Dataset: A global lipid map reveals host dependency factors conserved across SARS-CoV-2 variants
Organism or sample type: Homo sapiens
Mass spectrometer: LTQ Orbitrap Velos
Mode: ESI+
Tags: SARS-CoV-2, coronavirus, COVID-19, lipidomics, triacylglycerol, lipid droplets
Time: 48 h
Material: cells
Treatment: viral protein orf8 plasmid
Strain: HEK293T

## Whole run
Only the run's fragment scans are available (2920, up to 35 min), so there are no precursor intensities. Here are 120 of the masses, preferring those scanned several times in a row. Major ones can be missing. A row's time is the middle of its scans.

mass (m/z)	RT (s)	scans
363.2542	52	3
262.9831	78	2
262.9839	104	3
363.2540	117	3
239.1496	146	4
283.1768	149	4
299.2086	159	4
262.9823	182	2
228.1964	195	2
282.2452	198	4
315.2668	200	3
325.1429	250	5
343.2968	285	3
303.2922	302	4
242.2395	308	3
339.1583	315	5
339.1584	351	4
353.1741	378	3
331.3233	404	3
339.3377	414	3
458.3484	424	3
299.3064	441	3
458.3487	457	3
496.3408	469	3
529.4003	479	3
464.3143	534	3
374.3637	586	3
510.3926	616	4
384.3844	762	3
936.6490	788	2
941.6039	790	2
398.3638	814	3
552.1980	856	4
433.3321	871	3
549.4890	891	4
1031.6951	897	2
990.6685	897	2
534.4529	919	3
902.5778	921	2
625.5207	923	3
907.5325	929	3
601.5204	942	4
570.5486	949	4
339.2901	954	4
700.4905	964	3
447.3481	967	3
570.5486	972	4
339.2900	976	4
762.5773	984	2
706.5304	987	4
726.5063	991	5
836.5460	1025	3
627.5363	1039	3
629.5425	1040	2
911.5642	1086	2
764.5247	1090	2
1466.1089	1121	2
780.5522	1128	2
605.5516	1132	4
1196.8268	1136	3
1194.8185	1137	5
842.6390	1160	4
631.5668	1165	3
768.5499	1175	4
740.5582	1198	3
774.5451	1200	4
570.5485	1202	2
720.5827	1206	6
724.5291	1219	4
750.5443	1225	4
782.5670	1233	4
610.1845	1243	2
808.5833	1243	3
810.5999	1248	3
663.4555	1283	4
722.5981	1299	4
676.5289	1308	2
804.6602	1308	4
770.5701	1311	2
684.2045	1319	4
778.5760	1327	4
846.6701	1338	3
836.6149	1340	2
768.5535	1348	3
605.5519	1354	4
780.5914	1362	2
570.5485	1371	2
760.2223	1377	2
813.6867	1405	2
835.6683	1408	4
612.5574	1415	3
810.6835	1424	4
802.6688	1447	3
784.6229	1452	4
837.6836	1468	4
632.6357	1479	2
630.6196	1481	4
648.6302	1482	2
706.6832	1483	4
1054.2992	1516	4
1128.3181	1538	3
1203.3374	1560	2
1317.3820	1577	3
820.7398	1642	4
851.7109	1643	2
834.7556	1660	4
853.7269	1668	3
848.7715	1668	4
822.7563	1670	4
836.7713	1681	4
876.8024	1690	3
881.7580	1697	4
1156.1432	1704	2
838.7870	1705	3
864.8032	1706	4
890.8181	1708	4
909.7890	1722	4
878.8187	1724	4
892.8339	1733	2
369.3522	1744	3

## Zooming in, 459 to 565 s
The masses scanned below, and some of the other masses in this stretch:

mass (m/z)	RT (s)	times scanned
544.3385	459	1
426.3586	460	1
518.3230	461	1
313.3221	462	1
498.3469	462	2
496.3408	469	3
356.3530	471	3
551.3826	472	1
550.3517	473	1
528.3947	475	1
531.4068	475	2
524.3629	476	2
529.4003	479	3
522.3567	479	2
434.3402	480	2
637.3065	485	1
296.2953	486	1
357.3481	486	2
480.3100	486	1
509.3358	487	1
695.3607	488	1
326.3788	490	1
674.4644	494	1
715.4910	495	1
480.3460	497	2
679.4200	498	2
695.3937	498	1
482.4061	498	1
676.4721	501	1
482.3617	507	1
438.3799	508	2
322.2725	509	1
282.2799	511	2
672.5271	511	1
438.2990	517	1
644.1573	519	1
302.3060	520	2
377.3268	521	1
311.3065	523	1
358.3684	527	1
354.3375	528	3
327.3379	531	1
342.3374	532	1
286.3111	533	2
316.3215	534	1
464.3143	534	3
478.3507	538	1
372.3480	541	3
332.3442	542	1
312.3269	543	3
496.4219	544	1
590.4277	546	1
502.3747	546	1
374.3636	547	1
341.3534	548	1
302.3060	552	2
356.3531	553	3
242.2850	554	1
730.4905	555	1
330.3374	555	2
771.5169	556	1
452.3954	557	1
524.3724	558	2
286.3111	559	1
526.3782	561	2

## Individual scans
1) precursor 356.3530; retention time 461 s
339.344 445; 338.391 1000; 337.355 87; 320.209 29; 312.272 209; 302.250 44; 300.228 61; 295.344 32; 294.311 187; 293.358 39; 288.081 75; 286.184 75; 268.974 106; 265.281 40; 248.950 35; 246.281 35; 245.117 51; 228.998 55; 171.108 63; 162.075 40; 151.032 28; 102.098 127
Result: Tentative composition C22H46NO2+. Some main peaks are unassigned, so the spectrum may be mixed.

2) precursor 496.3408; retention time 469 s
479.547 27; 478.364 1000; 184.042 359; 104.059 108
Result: Tentative composition C24H51NO7P+. A better scan would help confirm this. Some main peaks are unassigned, so the spectrum may be mixed.

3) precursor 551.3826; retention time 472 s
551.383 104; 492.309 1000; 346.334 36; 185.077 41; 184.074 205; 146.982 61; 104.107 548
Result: Tentative composition C32H52N2NaO4+. Another ion of the same compound would help confirm this. (p = 0.75).
Annotated peaks:
551.383: C32H52N2NaO4+ precursor
492.309: C29H43NNaO4+
104.107: C5H14NO+

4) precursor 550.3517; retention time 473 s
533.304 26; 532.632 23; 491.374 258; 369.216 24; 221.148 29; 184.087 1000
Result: Ion formula C27H53NO8P+; adduct and structure open. (p = 0.97) Likely class: Glycerophospholipids. A better scan would help confirm this.

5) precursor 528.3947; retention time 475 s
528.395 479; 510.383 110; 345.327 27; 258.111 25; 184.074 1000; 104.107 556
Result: Mass differences fit H2O to 510.383. Low-mass fragments fit 104.107 C5H14NO+. Often a marker: 104.107 (choline); isomers are possible. No confident formula. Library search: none.

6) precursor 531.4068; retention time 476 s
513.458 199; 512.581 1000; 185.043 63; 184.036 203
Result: Tentative composition C33H55O5+. A better scan would help confirm this. Some main peaks are unassigned, so the spectrum may be mixed.

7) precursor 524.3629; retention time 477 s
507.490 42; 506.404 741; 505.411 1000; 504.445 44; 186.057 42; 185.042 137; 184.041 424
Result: Ion formula C26H53NO7P+; adduct and structure open. The selected precursor is its M+2 isotope peak.

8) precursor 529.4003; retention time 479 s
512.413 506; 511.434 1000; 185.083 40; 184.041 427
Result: Tentative composition C32H53N2O4+. A better scan would help confirm this. Some main peaks are unassigned, so the spectrum may be mixed.

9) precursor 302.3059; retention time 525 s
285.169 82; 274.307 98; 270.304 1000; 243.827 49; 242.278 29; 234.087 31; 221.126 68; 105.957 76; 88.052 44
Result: Ion formula C18H40NO2+; adduct and structure open. Some main peaks are unassigned, so the spectrum may be mixed.

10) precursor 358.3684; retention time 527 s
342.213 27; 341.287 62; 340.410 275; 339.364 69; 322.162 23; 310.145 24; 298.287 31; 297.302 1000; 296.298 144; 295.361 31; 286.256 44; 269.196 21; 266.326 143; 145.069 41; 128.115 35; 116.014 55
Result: Ion formula C22H48NO2+; adduct and structure open.

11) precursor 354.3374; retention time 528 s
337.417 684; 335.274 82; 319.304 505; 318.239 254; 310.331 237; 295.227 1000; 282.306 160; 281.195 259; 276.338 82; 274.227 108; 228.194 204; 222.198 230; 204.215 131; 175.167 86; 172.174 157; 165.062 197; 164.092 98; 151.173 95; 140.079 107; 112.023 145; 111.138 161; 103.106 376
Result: Tentative composition C22H44NO2+. A better scan would help confirm this. Some main peaks are unassigned, so the spectrum may be mixed.

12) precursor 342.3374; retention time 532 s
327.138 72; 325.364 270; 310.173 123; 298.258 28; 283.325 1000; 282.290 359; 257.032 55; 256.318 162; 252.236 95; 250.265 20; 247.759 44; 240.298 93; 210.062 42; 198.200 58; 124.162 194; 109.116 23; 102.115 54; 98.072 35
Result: Tentative composition C21H44NO2+.

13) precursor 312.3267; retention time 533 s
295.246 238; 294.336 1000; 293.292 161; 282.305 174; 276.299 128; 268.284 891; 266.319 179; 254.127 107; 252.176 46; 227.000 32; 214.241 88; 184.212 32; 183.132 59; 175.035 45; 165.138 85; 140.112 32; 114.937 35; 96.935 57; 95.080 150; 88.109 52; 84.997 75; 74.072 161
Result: Ion formula C20H42NO+; adduct and structure open. A better scan would help confirm this. Some main peaks are unassigned, so the spectrum may be mixed.

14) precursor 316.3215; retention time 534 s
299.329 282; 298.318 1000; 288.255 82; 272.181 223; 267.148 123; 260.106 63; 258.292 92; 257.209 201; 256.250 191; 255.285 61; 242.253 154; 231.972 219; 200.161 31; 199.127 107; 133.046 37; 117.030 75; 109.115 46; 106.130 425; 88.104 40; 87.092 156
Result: Tentative composition C19H42NO2+. Some main peaks are unassigned, so the spectrum may be mixed.

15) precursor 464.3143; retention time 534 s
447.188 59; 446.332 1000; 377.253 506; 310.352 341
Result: Ion formula C23H47NO6P+; adduct and structure open. A better scan would help confirm this. Some main peaks are unassigned, so the spectrum may be mixed.

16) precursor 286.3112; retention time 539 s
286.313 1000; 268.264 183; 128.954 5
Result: Tentative composition C18H40NO+. A better scan would help confirm this.

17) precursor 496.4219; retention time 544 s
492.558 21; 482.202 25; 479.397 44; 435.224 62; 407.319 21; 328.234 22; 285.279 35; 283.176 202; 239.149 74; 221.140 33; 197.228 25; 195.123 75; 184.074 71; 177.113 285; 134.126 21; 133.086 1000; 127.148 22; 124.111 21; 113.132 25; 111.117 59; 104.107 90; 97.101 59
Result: [M+NH4]+ of C26H54O7; a weak lead is 3,6,9,12,15,18-Hexaoxadotriacontan-1-ol, CCCCCCCCCCCCCCOCCOCCOCCOCCOCCOCCO or something close to it. (p = 0.50). Likely class: Organooxygen compounds.
Annotated peaks:
479.397: C26H55O7+
283.176: C12H27O7+
239.149: C10H23O6+
195.123: C8H19O5+
111.117: C8H15+
97.101: C7H13+
Possible structures for C26H54O7 [M+NH4]+ (probability):
3,6,9,12,15,18-Hexaoxadotriacontan-1-ol, CCCCCCCCCCCCCCOCCOCCOCCOCCOCCOCCO: 0.41
CCCCCCCCCCCCC(C)OCCOCCOCCOCCOCCOCCO (in silico): 0.07
something else: 0.52

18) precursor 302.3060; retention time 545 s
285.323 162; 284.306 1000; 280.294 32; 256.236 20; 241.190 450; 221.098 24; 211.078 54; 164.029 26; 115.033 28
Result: Ion formula C18H40NO2+; adduct and structure open. Some main peaks are unassigned, so the spectrum may be mixed.

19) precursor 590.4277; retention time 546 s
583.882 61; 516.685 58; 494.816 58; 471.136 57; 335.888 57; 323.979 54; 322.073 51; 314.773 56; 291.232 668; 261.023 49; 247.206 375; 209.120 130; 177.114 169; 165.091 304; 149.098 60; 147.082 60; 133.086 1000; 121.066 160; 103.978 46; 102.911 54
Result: [M+NH4]+ of C31H56O9; a weak lead is CCCCCCCCCc1ccc(OCCOCCOCCOCCOCCOCCOCCOCCO)cc1 or something close to it. (p = 0.52).
Annotated peaks:
291.232: C19H31O2+
247.206: C17H27O+
209.120: C15H15N+•
165.091: C10H13O2+
121.066: C8H9O+
Possible structures for C31H56O9 [M+NH4]+ (probability):
CCCCCCCCCc1ccc(OCCOCCOCCOCCOCCOCCOCCOCCO)cc1: 0.34
CCC(C)CCC(CC)c1ccc(OCCOCCOCCOCCOCCOCCOCCOCCO)cc1: 0.04
CCCCCCC(C)(C)c1ccc(OCCOCCOCCOCCOCCOCCOCCOCCO)cc1: 0.04
CCCCC(CCCC)c1ccc(OCCOCCOCCOCCOCCOCCOCCOCCO)cc1: 0.03
something else: 0.55

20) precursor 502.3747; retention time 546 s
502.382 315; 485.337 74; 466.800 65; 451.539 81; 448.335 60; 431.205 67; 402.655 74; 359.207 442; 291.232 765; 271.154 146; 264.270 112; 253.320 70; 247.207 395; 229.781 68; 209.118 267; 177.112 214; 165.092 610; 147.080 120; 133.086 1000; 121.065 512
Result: [M+NH4]+ of C27H48O7; a weak lead is CCCCCCCCCc1ccc(OCCOCCOCCOCCOCCOCCO)cc1 or something close to it. (p = 0.51). Likely class: Benzene and substituted derivatives.
Annotated peaks:
359.207: C18H31O7+
271.154: C14H23O5+
264.270: C18H34N+
247.207: C17H27O+
209.118: C12H17O3+
165.092: C10H13O2+
147.080: C10H11O+
121.065: C8H9O+
Possible structures for C27H48O7 [M+NH4]+ (probability):
CCCCCCCCCc1ccc(OCCOCCOCCOCCOCCOCCO)cc1: 0.37
CCCCCCC(C)(C)c1ccc(OCCOCCOCCOCCOCCOCCO)cc1: 0.29
CCC(C)CCC(CC)c1ccc(OCCOCCOCCOCCOCCOCCO)cc1: 0.04
something else: 0.30

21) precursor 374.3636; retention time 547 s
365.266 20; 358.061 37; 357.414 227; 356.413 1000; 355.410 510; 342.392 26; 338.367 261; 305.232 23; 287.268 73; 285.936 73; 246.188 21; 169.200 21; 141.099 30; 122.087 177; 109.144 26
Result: Tentative composition C22H48NO3+. Another ion of the same compound would help confirm this. Some main peaks are unassigned, so the spectrum may be mixed.

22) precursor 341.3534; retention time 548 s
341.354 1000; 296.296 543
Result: Likely N-[3-(dimethylamino)propyl]hexadecanamide, CCCCCCCCCCCCCCCC(=O)NCCCN(C)C or a close isomer (C21H44N2O, [M+H]+). (p = 0.70). Likely class: Fatty Acyls.
Annotated peaks:
341.354: C21H45N2O+ precursor
296.296: C19H38NO+

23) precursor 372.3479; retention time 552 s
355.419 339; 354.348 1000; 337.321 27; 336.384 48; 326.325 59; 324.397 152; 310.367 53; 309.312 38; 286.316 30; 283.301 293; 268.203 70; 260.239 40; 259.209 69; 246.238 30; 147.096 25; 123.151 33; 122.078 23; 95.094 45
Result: Tentative composition C22H46NO3+. Some main peaks are unassigned, so the spectrum may be mixed.

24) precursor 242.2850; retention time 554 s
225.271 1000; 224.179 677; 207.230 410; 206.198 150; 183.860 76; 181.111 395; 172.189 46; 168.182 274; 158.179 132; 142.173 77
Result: Tentative composition C16H36N+. Some main peaks are unassigned, so the spectrum may be mixed.

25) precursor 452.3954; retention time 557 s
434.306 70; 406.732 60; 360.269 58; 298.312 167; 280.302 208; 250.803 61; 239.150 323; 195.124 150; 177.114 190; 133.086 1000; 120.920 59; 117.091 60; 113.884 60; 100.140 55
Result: [M+NH4]+ of C24H50O6; a weak lead is CCCCCCCCCCCCCCOCCOCCOCCOCCOCCO or something close to it. (p = 0.69). Likely class: Organooxygen compounds.
Annotated peaks:
239.150: C10H23O6+
195.124: C8H19O5+
117.091: C6H13O2+

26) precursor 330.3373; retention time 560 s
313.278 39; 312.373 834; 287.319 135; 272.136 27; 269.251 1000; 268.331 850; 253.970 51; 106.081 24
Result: Tentative composition C20H44NO2+. Some main peaks are unassigned, so the spectrum may be mixed.

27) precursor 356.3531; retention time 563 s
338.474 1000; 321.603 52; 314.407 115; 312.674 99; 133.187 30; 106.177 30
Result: Ion formula C22H46NO2+; adduct and structure open. Some main peaks are unassigned, so the spectrum may be mixed.

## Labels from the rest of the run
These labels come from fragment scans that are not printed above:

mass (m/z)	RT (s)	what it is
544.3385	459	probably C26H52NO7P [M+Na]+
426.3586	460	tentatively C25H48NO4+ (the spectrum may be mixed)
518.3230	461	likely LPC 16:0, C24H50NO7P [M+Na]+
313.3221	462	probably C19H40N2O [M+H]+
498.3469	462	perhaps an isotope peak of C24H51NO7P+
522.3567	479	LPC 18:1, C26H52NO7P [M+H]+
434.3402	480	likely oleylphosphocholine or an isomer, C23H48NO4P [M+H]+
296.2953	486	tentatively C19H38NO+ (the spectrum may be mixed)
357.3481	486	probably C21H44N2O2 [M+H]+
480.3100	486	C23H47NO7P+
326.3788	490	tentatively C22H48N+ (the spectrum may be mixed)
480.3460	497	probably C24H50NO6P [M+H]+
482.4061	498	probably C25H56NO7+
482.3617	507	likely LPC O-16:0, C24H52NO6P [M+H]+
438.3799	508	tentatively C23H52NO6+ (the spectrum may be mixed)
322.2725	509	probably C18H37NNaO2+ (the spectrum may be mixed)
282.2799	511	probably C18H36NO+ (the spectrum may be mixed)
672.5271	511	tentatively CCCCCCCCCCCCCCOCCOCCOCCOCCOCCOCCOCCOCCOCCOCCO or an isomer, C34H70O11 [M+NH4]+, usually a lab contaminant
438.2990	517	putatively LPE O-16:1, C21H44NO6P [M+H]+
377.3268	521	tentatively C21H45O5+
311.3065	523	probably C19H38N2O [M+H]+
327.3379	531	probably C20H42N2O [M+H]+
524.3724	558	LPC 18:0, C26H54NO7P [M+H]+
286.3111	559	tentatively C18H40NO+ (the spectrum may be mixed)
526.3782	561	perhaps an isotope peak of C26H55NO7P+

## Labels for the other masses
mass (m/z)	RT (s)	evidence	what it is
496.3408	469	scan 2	tentatively C24H51NO7P+ (the spectrum may be mixed)
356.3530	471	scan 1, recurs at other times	tentatively C22H46NO2+ (the spectrum may be mixed) (perhaps background, or a peak's tail)
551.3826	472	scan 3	tentatively C32H52N2NaO4+
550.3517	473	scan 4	probably C27H53NO8P+
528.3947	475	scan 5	unlabelled
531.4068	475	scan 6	tentatively C33H55O5+ (the spectrum may be mixed)
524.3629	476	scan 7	perhaps an isotope peak of C26H53NO7P+
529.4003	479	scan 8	tentatively C32H53N2O4+ (the spectrum may be mixed)
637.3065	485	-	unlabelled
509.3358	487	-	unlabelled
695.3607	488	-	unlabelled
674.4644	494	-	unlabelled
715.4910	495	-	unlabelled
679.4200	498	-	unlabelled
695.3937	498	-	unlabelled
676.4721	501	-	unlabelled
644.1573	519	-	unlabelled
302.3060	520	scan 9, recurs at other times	probably C18H40NO2+ (the spectrum may be mixed) (perhaps background, or a peak's tail)
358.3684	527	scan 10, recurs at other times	probably C22H48NO2+ (perhaps background, or a peak's tail)
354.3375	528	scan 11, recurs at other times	tentatively C22H44NO2+ (the spectrum may be mixed) (perhaps background, or a peak's tail)
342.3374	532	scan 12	tentatively C21H44NO2+
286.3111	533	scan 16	tentatively C18H40NO+
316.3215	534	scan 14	tentatively C19H42NO2+ (the spectrum may be mixed)
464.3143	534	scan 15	probably C23H47NO6P+ (the spectrum may be mixed)
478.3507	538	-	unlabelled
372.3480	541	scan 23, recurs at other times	tentatively C22H46NO3+ (the spectrum may be mixed) (perhaps background, or a peak's tail)
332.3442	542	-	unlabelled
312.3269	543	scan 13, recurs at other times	probably C20H42NO+ (the spectrum may be mixed) (perhaps background, or a peak's tail)
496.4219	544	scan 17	tentatively 3,6,9,12,15,18-Hexaoxadotriacontan-1-ol or an isomer, C26H54O7 [M+NH4]+, usually a lab contaminant
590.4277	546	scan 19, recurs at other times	tentatively CCCCCCCCCc1ccc(OCCOCCOCCOCCOCCOCCOCCOCCO)cc1 or an isomer, C31H56O9 [M+NH4]+, usually a lab contaminant (perhaps background, or a peak's tail)
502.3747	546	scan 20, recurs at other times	tentatively CCCCCCCCCc1ccc(OCCOCCOCCOCCOCCOCCO)cc1 or an isomer, C27H48O7 [M+NH4]+, usually a lab contaminant (perhaps background, or a peak's tail)
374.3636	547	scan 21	tentatively C22H48NO3+ (the spectrum may be mixed)
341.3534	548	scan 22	likely N-[3-(dimethylamino)propyl]hexadecanamide or an isomer, C21H44N2O [M+H]+, usually a lab contaminant
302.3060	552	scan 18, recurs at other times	probably C18H40NO2+ (the spectrum may be mixed) (perhaps background, or a peak's tail)
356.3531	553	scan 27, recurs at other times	probably C22H46NO2+ (the spectrum may be mixed) (perhaps background, or a peak's tail)
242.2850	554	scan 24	tentatively C16H36N+ (the spectrum may be mixed)
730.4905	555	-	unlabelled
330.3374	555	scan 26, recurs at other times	tentatively C20H44NO2+ (the spectrum may be mixed) (perhaps background, or a peak's tail)
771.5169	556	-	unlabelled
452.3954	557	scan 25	tentatively CCCCCCCCCCCCCCOCCOCCOCCOCCOCCO or an isomer, C24H50O6 [M+NH4]+, usually a lab contaminant